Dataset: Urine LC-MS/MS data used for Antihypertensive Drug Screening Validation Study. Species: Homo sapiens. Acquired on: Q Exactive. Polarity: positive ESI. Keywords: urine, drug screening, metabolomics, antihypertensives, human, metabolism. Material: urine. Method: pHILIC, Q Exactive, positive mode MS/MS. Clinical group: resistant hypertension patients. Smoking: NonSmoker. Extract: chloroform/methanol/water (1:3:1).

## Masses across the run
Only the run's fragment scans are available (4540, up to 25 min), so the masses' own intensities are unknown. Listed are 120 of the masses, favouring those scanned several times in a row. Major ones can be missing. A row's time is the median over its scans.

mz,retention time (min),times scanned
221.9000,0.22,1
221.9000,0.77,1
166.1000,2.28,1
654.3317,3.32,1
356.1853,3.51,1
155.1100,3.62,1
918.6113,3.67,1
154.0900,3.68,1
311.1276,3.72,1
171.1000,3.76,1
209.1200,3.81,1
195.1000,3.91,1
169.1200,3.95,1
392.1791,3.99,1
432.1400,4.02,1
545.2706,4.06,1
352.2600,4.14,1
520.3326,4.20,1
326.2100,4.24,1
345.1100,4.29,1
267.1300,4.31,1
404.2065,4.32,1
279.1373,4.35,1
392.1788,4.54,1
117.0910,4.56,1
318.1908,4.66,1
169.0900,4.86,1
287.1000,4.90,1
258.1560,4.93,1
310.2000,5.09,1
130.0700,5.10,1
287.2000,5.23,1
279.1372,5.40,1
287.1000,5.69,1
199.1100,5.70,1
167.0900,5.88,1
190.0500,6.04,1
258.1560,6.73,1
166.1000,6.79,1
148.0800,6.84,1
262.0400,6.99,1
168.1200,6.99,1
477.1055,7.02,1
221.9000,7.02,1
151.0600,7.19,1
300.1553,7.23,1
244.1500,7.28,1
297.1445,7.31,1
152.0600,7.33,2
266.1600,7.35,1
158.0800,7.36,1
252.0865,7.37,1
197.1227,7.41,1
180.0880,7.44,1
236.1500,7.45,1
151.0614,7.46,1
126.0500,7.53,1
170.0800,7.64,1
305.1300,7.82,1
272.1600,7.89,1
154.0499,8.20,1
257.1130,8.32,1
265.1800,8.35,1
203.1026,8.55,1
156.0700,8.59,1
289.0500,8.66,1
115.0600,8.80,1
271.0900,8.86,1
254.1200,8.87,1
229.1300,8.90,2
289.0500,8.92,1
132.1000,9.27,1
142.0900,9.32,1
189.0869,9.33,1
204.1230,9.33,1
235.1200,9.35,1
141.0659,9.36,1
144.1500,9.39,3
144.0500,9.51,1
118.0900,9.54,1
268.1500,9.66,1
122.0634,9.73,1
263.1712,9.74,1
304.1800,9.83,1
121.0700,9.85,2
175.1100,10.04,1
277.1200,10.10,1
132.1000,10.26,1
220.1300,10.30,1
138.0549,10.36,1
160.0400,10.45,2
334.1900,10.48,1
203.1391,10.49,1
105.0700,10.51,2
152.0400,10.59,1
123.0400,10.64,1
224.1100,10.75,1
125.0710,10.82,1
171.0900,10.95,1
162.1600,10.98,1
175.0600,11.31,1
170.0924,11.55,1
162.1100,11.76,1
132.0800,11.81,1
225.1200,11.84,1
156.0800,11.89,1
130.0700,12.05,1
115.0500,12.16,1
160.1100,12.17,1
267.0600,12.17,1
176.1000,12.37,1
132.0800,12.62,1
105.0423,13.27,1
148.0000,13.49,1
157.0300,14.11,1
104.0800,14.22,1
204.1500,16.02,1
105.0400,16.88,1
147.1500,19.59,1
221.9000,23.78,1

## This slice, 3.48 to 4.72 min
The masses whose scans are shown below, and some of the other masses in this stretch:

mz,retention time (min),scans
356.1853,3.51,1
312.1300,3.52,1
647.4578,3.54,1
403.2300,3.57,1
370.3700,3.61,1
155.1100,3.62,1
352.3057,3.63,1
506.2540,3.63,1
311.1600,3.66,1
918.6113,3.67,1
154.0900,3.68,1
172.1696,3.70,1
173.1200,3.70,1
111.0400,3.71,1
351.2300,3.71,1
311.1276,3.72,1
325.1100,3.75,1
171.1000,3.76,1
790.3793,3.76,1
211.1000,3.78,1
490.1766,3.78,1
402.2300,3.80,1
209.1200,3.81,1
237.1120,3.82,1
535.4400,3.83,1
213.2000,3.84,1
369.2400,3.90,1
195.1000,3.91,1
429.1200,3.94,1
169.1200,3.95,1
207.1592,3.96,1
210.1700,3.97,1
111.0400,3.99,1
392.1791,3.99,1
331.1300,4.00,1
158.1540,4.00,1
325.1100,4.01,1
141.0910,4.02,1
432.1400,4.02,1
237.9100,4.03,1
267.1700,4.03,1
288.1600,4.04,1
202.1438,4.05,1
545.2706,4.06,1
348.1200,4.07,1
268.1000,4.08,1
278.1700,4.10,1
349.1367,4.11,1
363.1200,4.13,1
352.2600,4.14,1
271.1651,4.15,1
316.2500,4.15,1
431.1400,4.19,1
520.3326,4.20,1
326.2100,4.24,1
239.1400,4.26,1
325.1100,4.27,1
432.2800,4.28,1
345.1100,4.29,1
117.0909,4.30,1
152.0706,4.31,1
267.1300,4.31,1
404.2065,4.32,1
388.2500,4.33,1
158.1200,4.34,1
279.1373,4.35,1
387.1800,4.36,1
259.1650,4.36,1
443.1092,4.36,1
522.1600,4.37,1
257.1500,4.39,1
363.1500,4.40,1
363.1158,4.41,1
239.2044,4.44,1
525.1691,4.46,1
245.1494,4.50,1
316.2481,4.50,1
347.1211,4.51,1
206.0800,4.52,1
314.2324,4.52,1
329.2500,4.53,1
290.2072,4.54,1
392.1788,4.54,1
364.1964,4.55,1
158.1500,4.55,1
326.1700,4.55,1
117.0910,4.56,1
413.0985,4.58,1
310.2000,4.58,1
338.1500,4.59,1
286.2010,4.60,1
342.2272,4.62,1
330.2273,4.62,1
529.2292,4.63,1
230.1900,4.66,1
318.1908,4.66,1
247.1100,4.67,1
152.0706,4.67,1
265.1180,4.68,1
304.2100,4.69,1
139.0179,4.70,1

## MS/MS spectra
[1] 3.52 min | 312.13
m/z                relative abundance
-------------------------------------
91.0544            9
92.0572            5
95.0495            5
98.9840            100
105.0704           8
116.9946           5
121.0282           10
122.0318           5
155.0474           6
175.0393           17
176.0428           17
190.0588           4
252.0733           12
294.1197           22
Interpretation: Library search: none. No formula scored well. Fragments with one fitting formula: 105.0704 C8H9+, 95.0495 C6H7O+, 91.0544 C7H7+.

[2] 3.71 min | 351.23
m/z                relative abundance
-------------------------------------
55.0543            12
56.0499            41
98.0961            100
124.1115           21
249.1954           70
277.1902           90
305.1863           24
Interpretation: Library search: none. No formula scored well. Fragments with one fitting formula: 98.0961 C6H12N+, 56.0499 C3H6N+, 55.0543 C4H7+.

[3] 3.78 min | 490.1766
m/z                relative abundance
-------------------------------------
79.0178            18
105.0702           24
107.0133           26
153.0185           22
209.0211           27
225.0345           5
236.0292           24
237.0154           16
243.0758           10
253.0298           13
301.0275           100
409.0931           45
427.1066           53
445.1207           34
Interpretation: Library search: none. No formula scored well. Fragments with one fitting formula: 105.0702 C8H9+, 79.0178 C5H3O+.

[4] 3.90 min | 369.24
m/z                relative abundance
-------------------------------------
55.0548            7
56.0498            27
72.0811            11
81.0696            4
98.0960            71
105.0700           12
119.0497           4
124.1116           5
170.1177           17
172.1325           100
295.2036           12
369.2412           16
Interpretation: Perindopril, C19H32N2O5, [M+H]+, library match (level 2). SMILES O(CC)C(=O)C(CCC)NC(C)C(=O)N1C(C(=O)O)CC2CCCCC21. Belongs to Carboxylic acids and derivatives.
Annotated peaks: 55.0548 = C4H7+ | 56.0498 = C3H6N+ | 72.0811 = C4H10N+ | 81.0696 = C6H9+ | 98.0960 = C6H12N+ | 124.1116 = C8H14N+ | 170.1177 = C9H16NO2+ (loss of C10H17NO3) | 172.1325 = C9H18NO2+ (loss of C10H15NO3) | 369.2412 = precursor

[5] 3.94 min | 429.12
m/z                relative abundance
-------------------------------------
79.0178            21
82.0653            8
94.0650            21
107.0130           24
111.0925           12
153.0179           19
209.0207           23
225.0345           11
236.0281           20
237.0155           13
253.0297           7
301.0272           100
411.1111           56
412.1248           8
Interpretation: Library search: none. No formula scored well. Fragments with one fitting formula: 94.0650 C6H8N+, 82.0653 C5H8N+, 79.0178 C5H3O+.

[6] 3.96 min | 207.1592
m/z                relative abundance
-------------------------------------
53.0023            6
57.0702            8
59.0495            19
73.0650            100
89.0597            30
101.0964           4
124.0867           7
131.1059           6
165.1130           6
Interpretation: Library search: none. No formula scored well. Fragments with one fitting formula: 124.0867 C6H10N3+, 89.0597 C4H9O2+, 73.0650 C4H9O+, 59.0495 C3H7O+, 57.0702 C4H9+. Often a marker: 89.0597 (polyethylene glycol unit); isomers are possible.

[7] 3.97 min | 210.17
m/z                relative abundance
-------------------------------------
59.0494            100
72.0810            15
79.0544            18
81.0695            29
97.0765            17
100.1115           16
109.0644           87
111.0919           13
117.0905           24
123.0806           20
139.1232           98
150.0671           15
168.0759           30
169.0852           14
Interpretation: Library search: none. No formula scored well. Fragments with one fitting formula: 139.1232 C8H15N2+, 111.0919 C6H11N2+, 97.0765 C5H9N2+.

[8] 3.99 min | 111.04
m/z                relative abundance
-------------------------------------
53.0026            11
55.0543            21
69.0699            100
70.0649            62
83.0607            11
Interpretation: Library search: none. No formula scored well. Fragments with one fitting formula: 55.0543 C4H7+.

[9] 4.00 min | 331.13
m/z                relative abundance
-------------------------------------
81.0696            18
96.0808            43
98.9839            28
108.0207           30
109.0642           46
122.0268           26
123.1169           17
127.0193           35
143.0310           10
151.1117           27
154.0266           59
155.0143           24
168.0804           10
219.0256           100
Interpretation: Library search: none. No formula scored well. Fragments with one fitting formula: 151.1117 C10H15O+, 123.1169 C9H15+, 96.0808 C6H10N+, 81.0696 C6H9+.

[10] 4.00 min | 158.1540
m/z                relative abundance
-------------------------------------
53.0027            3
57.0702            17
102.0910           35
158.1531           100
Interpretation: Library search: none. No formula scored well. Fragments with one fitting formula: 102.0910 C5H12NO+, 57.0702 C4H9+.

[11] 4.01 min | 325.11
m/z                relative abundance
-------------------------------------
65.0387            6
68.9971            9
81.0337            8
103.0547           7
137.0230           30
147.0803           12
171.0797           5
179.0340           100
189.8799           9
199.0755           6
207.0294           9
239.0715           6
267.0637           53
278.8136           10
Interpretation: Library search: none. No formula scored well. Fragments with one fitting formula: 103.0547 C8H7+, 81.0337 C5H5O+, 65.0387 C5H5+.

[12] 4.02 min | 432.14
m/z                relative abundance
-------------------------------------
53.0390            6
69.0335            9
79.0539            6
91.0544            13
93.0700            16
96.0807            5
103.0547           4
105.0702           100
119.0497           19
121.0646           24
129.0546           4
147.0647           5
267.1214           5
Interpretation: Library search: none. No formula scored well. Fragments with one fitting formula: 121.0646 C8H9O+, 105.0702 C8H9+, 93.0700 C7H9+, 91.0544 C7H7+, 79.0539 C6H7+, 69.0335 C4H5O+, 53.0390 C4H5+.

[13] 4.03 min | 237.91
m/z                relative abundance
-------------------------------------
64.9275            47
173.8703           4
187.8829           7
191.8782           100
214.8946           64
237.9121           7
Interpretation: Likely inorganic or metal-containing ion. Confidence 0.80.

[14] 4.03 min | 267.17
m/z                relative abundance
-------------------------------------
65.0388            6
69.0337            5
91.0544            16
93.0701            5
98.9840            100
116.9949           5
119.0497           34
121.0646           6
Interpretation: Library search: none. No formula scored well. Fragments with one fitting formula: 121.0646 C8H9O+, 91.0544 C7H7+, 69.0337 C4H5O+, 65.0388 C5H5+. Often a marker: 91.0544 (benzyl or tropylium); isomers are possible.

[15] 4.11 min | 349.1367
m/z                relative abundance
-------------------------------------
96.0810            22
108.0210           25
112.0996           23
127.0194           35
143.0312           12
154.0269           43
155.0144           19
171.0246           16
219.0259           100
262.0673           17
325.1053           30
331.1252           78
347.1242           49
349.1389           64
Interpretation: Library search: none. No formula scored well. Fragments with one fitting formula: 96.0810 C6H10N+.

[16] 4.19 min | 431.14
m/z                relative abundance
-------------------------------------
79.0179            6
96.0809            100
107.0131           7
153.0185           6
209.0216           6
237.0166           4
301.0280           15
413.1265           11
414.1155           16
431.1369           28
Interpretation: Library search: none. No formula scored well. Fragments with one fitting formula: 96.0809 C6H10N+, 79.0179 C5H3O+.

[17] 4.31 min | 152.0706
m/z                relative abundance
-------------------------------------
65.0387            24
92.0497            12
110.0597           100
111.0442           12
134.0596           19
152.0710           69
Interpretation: [M+H]+, C8H9NO2, CC(=O)Nc1ccc(O)cc1, Acetaminophen [level 2] Ambiguous: 2-Acetamidophenol (CC(=O)Nc1ccccc1O) fits too. Class: Benzenoids > Phenols.
Annotated peaks: 65.0387 = C5H5+ (loss of C3H5NO2) | 92.0497 = C6H6N+ (loss of C2H4O2) | 110.0597 = C6H8NO+ (loss of C2H2O) | 111.0442 = C6H7O2+ (loss of C2H3N) | 134.0596 = C8H8NO+ (loss of H2O) | 152.0710 = precursor

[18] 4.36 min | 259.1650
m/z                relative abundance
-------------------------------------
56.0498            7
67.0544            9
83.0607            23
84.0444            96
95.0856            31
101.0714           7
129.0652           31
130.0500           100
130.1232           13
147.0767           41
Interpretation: Gln-C7:0, C12H22N2O4, [M+H]+, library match (level 2). SMILES CCCCCCC(=O)NC(CCC(N)=O)C(=O)O.
Annotated peaks: 67.0544 = C5H7+ (loss of C7H16N2O4) | 83.0607 = C4H7N2+ (loss of C8H16O4) | 84.0444 = C4H6NO+ (loss of C8H17NO3) | 95.0856 = C7H11+ (loss of C5H12N2O4) | 101.0714 = C4H9N2O+ (loss of C8H14O3) | 129.0652 = C5H9N2O2+ (loss of C7H14O2) | 130.0500 = C5H8NO3+ from *C(CCC(N)=O)C(=O)O | 130.1232 = C7H16NO+ from *NC(=O)CCCCCC | 147.0767 = C5H11N2O3+ from *NC(CCC(N)=O)C(=O)O

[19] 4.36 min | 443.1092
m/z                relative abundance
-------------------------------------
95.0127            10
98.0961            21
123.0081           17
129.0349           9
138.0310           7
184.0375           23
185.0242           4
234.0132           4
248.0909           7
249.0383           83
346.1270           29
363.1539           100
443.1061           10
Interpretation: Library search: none. No formula scored well. Fragments with one fitting formula: 98.0961 C6H12N+, 95.0127 C5H3O2+.

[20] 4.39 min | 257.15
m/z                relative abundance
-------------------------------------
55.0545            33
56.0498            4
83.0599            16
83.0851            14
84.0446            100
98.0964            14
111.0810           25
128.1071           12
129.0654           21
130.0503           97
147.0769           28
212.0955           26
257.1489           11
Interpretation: Level 2: C12H20N2O4 | [M+H]+ | CCCCC=CC(=O)NC(CCC(N)=O)C(=O)O.
Annotated peaks: 55.0545 = C4H7+ | 83.0599 = C4H7N2+ (loss of C8H14O4) | 83.0851 = C6H11+ from *C=CCCCC | 84.0446 = C4H6NO+ (loss of C8H15NO3) | 111.0810 = C7H11O+ from *C(=O)C=CCCCC | 128.1071 = C7H14NO+ from *NC(=O)C=CCCCC | 129.0654 = C5H9N2O2+ (loss of C7H12O2) | 130.0503 = C5H8NO3+ from *C(CCC(N)=O)C(=O)O | 147.0769 = C5H11N2O3+ from *NC(CCC(N)=O)C(=O)O | 257.1489 = precursor

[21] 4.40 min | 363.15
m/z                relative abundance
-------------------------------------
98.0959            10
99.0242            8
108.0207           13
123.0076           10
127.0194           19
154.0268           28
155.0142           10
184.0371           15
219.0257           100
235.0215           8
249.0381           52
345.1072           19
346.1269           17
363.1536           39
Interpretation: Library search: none. No formula scored well. Fragments with one fitting formula: 98.0959 C6H12N+.

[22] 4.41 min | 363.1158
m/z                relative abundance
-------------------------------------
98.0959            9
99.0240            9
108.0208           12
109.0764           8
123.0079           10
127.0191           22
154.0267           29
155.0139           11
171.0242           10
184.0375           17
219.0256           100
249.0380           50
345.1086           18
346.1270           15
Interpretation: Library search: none. No formula scored well. Fragments with one fitting formula: 109.0764 C6H9N2+, 98.0959 C6H12N+.

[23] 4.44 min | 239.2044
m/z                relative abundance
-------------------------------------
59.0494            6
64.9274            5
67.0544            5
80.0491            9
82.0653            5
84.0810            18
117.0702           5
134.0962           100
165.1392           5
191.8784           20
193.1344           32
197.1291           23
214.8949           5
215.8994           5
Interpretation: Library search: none. No formula scored well.

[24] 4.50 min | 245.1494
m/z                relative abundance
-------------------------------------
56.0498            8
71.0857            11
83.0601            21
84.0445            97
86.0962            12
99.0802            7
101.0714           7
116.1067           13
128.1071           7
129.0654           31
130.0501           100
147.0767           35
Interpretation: [M+H]+ of C11H20N2O4; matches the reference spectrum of CCCCCC(=O)NC(CCC(N)=O)C(=O)O.
Annotated peaks: 71.0857 = C5H11+ from *CCCCC | 83.0601 = C4H7N2+ (loss of C7H14O4) | 84.0445 = C4H6NO+ (loss of C7H15NO3) | 99.0802 = C6H11O+ from *C(=O)CCCCC | 101.0714 = C4H9N2O+ (loss of C7H12O3) | 116.1067 = C6H14NO+ from *NC(=O)CCCCC | 129.0654 = C5H9N2O2+ (loss of C6H12O2) | 130.0501 = C5H8NO3+ from *C(CCC(N)=O)C(=O)O | 147.0767 = C5H11N2O3+ from *NC(CCC(N)=O)C(=O)O

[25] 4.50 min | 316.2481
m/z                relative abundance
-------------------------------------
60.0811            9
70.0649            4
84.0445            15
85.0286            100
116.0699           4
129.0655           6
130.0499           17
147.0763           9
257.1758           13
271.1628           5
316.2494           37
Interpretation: Fragments are those of a acylcarnitine. Mass fits CAR 10:0, C17H33NO4, as [M+H]+. The spectrum gives chain length, not branching or attachment site.
Annotated peaks: 60.0811 = C3H10N+ | 70.0649 = C4H8N+ | 84.0445 = C4H6NO+ | 85.0286 = C4H5O2+ | 116.0699 = C5H10NO2+ | 130.0499 = C5H8NO3+ (loss of C12H26O) | 257.1758 = C14H25O4+ (loss of C3H9N) | 316.2494 = precursor

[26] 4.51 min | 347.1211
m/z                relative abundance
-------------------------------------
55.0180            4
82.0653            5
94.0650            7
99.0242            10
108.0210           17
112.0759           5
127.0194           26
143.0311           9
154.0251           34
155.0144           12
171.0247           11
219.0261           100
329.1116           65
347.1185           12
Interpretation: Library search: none. No formula scored well. Fragments with one fitting formula: 112.0759 C6H10NO+, 94.0650 C6H8N+.

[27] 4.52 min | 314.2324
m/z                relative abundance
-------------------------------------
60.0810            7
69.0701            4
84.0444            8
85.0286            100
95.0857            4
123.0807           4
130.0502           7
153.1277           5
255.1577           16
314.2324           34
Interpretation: acylcarnitine; CAR 10:1; C17H31NO4; [M+H]+.
Annotated peaks: 60.0810 = C3H10N+ | 69.0701 = C5H9+ | 84.0444 = C4H6NO+ | 85.0286 = C4H5O2+ | 95.0857 = C7H11+ | 123.0807 = C8H11O+ (loss of C9H21NO3) | 130.0502 = C5H8NO3+ (loss of C12H24O) | 153.1277 = C10H17O+ (loss of C7H15NO3) | 314.2324 = precursor

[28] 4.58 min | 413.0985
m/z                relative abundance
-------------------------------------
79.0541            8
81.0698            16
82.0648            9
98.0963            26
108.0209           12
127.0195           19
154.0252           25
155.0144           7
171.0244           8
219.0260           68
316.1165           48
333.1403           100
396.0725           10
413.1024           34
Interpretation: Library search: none. No formula scored well. Fragments with one fitting formula: 98.0963 C6H12N+, 82.0648 C5H8N+, 81.0698 C6H9+, 79.0541 C6H7+.

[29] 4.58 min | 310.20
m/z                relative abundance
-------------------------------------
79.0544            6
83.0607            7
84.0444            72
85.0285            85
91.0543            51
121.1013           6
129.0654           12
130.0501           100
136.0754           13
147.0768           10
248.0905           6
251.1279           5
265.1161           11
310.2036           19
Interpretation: Level 3: CAR 10:3 | C17H27NO4 | [M+H]+.
Annotated peaks: 79.0544 = C6H7+ | 84.0444 = C4H6NO+ | 85.0285 = C4H5O2+ | 91.0543 = C7H7+ | 121.1013 = C9H13+ (loss of C8H15NO4) | 130.0501 = C5H8NO3+ (loss of C12H20O) | 136.0754 = C8H10NO+ (loss of C9H18O3) | 251.1279 = C14H19O4+ (loss of C3H9N) | 310.2036 = precursor

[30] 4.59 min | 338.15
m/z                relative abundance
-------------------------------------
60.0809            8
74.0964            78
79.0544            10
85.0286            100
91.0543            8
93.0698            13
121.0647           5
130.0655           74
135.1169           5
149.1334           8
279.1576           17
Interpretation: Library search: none. No formula scored well. Fragments with one fitting formula: 135.1169 C10H15+, 130.0655 C9H8N+, 93.0698 C7H9+, 91.0543 C7H7+, 85.0286 C4H5O2+, 79.0544 C6H7+, 74.0964 C4H12N+, 60.0809 C3H10N+. Often a marker: 130.0655 (indole methylene), 85.0286 (the acylcarnitine marker); isomers are possible.

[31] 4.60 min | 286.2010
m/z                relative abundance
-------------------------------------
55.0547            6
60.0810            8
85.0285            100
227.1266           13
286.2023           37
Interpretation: Lipid CAR 8:1 (C15H27NO4, [M+H]+), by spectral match. Class: acylcarnitine.
Annotated peaks: 55.0547 = C4H7+ | 60.0810 = C3H10N+ | 85.0285 = C4H5O2+ | 286.2023 = precursor

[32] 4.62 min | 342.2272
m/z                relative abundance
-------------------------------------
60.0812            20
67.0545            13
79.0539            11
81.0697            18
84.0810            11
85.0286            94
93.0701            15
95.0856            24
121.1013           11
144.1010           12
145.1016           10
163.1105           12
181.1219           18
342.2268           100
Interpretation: acylcarnitine; CAR 11:2;O; C18H31NO5; [M+H]+.
Annotated peaks: 60.0812 = C3H10N+ | 67.0545 = C5H7+ | 79.0539 = C6H7+ | 81.0697 = C6H9+ | 84.0810 = C5H10N+ | 85.0286 = C4H5O2+ | 93.0701 = C7H9+ | 95.0856 = C7H11+ | 121.1013 = C9H13+ | 144.1010 = C7H14NO2+ (loss of C11H18O3) | 145.1016 = C11H13+ | 181.1219 = C11H17O2+ (loss of C7H15NO3) | 342.2268 = precursor

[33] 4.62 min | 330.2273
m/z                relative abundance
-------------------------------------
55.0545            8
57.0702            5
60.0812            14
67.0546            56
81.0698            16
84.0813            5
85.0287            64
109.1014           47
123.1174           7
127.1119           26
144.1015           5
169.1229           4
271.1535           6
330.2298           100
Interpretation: CAR 10:1;O, C17H31NO5, [M+H]+; acylcarnitine by its class-specific fragments. Only the carbons, unsaturation and extra oxygens of the chain are known.
Annotated peaks: 55.0545 = C4H7+ | 57.0702 = C4H9+ | 60.0812 = C3H10N+ | 67.0546 = C5H7+ | 81.0698 = C6H9+ | 84.0813 = C5H10N+ | 85.0287 = C4H5O2+ | 109.1014 = C8H13+ | 123.1174 = C9H15+ | 127.1119 = C8H15O+ | 144.1015 = C7H14NO2+ (loss of C10H18O3) | 169.1229 = C10H17O2+ (loss of C7H15NO3) | 271.1535 = C14H23O5+ (loss of C3H9N) | 330.2298 = precursor

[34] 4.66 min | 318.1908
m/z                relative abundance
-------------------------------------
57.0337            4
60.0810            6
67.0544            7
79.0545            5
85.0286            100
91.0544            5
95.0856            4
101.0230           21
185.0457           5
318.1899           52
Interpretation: Lipid: CAR 8:1;O2 (C15H27NO6, [M+H]+).
Annotated peaks: 57.0337 = C3H5O+ | 60.0810 = C3H10N+ | 67.0544 = C5H7+ | 79.0545 = C6H7+ | 85.0286 = C4H5O2+ | 91.0544 = C7H7+ | 95.0856 = C7H11+ | 101.0230 = C4H5O3+ | 318.1899 = precursor

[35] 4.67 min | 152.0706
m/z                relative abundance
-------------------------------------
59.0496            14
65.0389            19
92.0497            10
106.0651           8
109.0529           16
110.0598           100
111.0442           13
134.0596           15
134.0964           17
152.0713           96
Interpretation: Formula C8H9NO2, ion [M+H]+. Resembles Acetaminophen (CC(=O)Nc1ccc(O)cc1) but not peak for peak; possibly an isomer. The isomer 2-Acetamidophenol (CC(=O)Nc1ccccc1O) fits about as well. Compound class: Phenols.
Annotated peaks: 59.0496 = C3H7O+ (loss of C5H3NO) | 65.0389 = C5H5+ (loss of C3H5NO2) | 92.0497 = C6H6N+ (loss of C2H4O2) | 109.0529 = C6H7NO+• | 110.0598 = C6H8NO+ (loss of C2H2O) | 111.0442 = C6H7O2+ (loss of C2H3N) | 134.0596 = C8H8NO+ (loss of H2O) | 152.0713 = precursor

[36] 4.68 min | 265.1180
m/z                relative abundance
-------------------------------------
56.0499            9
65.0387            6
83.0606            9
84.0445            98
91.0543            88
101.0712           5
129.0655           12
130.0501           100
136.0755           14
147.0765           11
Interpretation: Neutral formula C13H16N2O4 ([M+H]+); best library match Phenylacetylglutamine, SMILES C(CC(NC(=O)Cc1ccccc1)C(=O)O)C(N)=O. (Organic acids and derivatives > Carboxylic acids and derivatives).
Annotated peaks: 56.0499 = C3H6N+ | 83.0606 = C4H7N2+ (loss of C9H10O4) | 84.0445 = C4H6NO+ (loss of C9H11NO3) | 91.0543 = C7H7+ benzyl/tropylium | 101.0712 = C4H9N2O+ (loss of C9H8O3) | 129.0655 = C5H9N2O2+ (loss of C8H8O2) | 130.0501 = C5H8NO3+ from *C(CCC(N)=O)C(=O)O | 136.0755 = C8H10NO+ from *NC(=O)Cc1ccccc1 | 147.0765 = C5H11N2O3+ from *NC(CCC(N)=O)C(=O)O

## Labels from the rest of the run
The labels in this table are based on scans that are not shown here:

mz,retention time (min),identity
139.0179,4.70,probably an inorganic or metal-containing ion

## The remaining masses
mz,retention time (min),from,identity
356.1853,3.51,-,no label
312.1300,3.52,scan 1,no label
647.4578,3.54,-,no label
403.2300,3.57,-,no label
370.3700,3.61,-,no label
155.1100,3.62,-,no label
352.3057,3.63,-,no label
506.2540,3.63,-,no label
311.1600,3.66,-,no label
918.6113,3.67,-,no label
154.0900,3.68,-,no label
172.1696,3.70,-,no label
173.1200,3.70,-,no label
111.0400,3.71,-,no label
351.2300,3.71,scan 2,no label
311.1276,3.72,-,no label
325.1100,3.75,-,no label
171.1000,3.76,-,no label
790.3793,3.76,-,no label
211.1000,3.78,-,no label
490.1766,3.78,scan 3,no label
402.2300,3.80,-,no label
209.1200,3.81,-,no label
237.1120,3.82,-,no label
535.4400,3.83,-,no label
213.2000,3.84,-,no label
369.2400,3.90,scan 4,"putatively Perindopril, C19H32N2O5 [M+H]+"
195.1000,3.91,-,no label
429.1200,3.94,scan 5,no label
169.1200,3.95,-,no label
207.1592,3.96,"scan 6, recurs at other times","no label (perhaps background, or a peak's tail)"
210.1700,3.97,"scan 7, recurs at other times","no label (perhaps background, or a peak's tail)"
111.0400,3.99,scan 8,no label
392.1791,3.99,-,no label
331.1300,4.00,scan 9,no label
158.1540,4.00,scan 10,no label
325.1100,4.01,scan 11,no label
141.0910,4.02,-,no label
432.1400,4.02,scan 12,no label
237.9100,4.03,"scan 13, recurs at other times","probably an inorganic or metal-containing ion (perhaps background, or a peak's tail)"
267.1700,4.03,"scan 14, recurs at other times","no label (perhaps background, or a peak's tail)"
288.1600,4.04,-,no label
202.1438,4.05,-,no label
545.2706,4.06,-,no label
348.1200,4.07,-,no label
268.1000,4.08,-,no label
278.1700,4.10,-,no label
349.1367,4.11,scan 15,no label
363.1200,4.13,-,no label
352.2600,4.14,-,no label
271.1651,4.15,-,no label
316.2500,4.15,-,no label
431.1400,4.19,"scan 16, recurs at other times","no label (perhaps background, or a peak's tail)"
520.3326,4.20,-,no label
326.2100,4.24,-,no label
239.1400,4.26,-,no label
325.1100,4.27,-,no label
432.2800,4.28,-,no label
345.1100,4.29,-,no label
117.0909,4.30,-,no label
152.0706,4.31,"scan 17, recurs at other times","putatively Acetaminophen or an isomer, C8H9NO2 [M+H]+ (perhaps background, or a peak's tail)"
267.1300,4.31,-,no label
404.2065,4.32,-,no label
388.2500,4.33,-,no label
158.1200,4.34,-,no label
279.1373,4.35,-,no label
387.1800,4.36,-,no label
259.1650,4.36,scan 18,"putatively Gln-C7:0, C12H22N2O4 [M+H]+"
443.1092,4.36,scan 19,no label
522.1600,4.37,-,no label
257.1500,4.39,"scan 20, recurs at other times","putatively CCCCC=CC(=O)NC(CCC(N)=O)C(=O)O, C12H20N2O4 [M+H]+ (perhaps background, or a peak's tail)"
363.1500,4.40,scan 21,no label
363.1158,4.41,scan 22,no label
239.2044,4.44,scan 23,no label
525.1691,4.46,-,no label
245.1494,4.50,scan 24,"putatively CCCCCC(=O)NC(CCC(N)=O)C(=O)O, C11H20N2O4 [M+H]+"
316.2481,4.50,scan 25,"CAR 10:0, C17H33NO4 [M+H]+"
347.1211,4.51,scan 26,no label
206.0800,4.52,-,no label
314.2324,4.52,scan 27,"CAR 10:1, C17H31NO4 [M+H]+"
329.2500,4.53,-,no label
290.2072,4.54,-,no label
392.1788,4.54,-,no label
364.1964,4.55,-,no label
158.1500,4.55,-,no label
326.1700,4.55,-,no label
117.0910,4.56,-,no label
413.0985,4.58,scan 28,no label
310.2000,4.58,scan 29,"CAR 10:3, C17H27NO4 [M+H]+"
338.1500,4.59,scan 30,no label
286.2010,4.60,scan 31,"putatively CAR 8:1, C15H27NO4 [M+H]+"
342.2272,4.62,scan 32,"CAR 11:2;O, C18H31NO5 [M+H]+"
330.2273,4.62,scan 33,"CAR 10:1;O, C17H31NO5 [M+H]+"
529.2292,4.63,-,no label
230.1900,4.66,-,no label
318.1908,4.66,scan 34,"CAR 8:1;O2, C15H27NO6 [M+H]+"
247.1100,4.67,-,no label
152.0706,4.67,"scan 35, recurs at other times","tentatively Acetaminophen or an isomer, C8H9NO2 [M+H]+ (perhaps background, or a peak's tail)"
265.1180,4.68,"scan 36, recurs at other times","putatively Phenylacetylglutamine, C13H16N2O4 [M+H]+ (perhaps background, or a peak's tail)"
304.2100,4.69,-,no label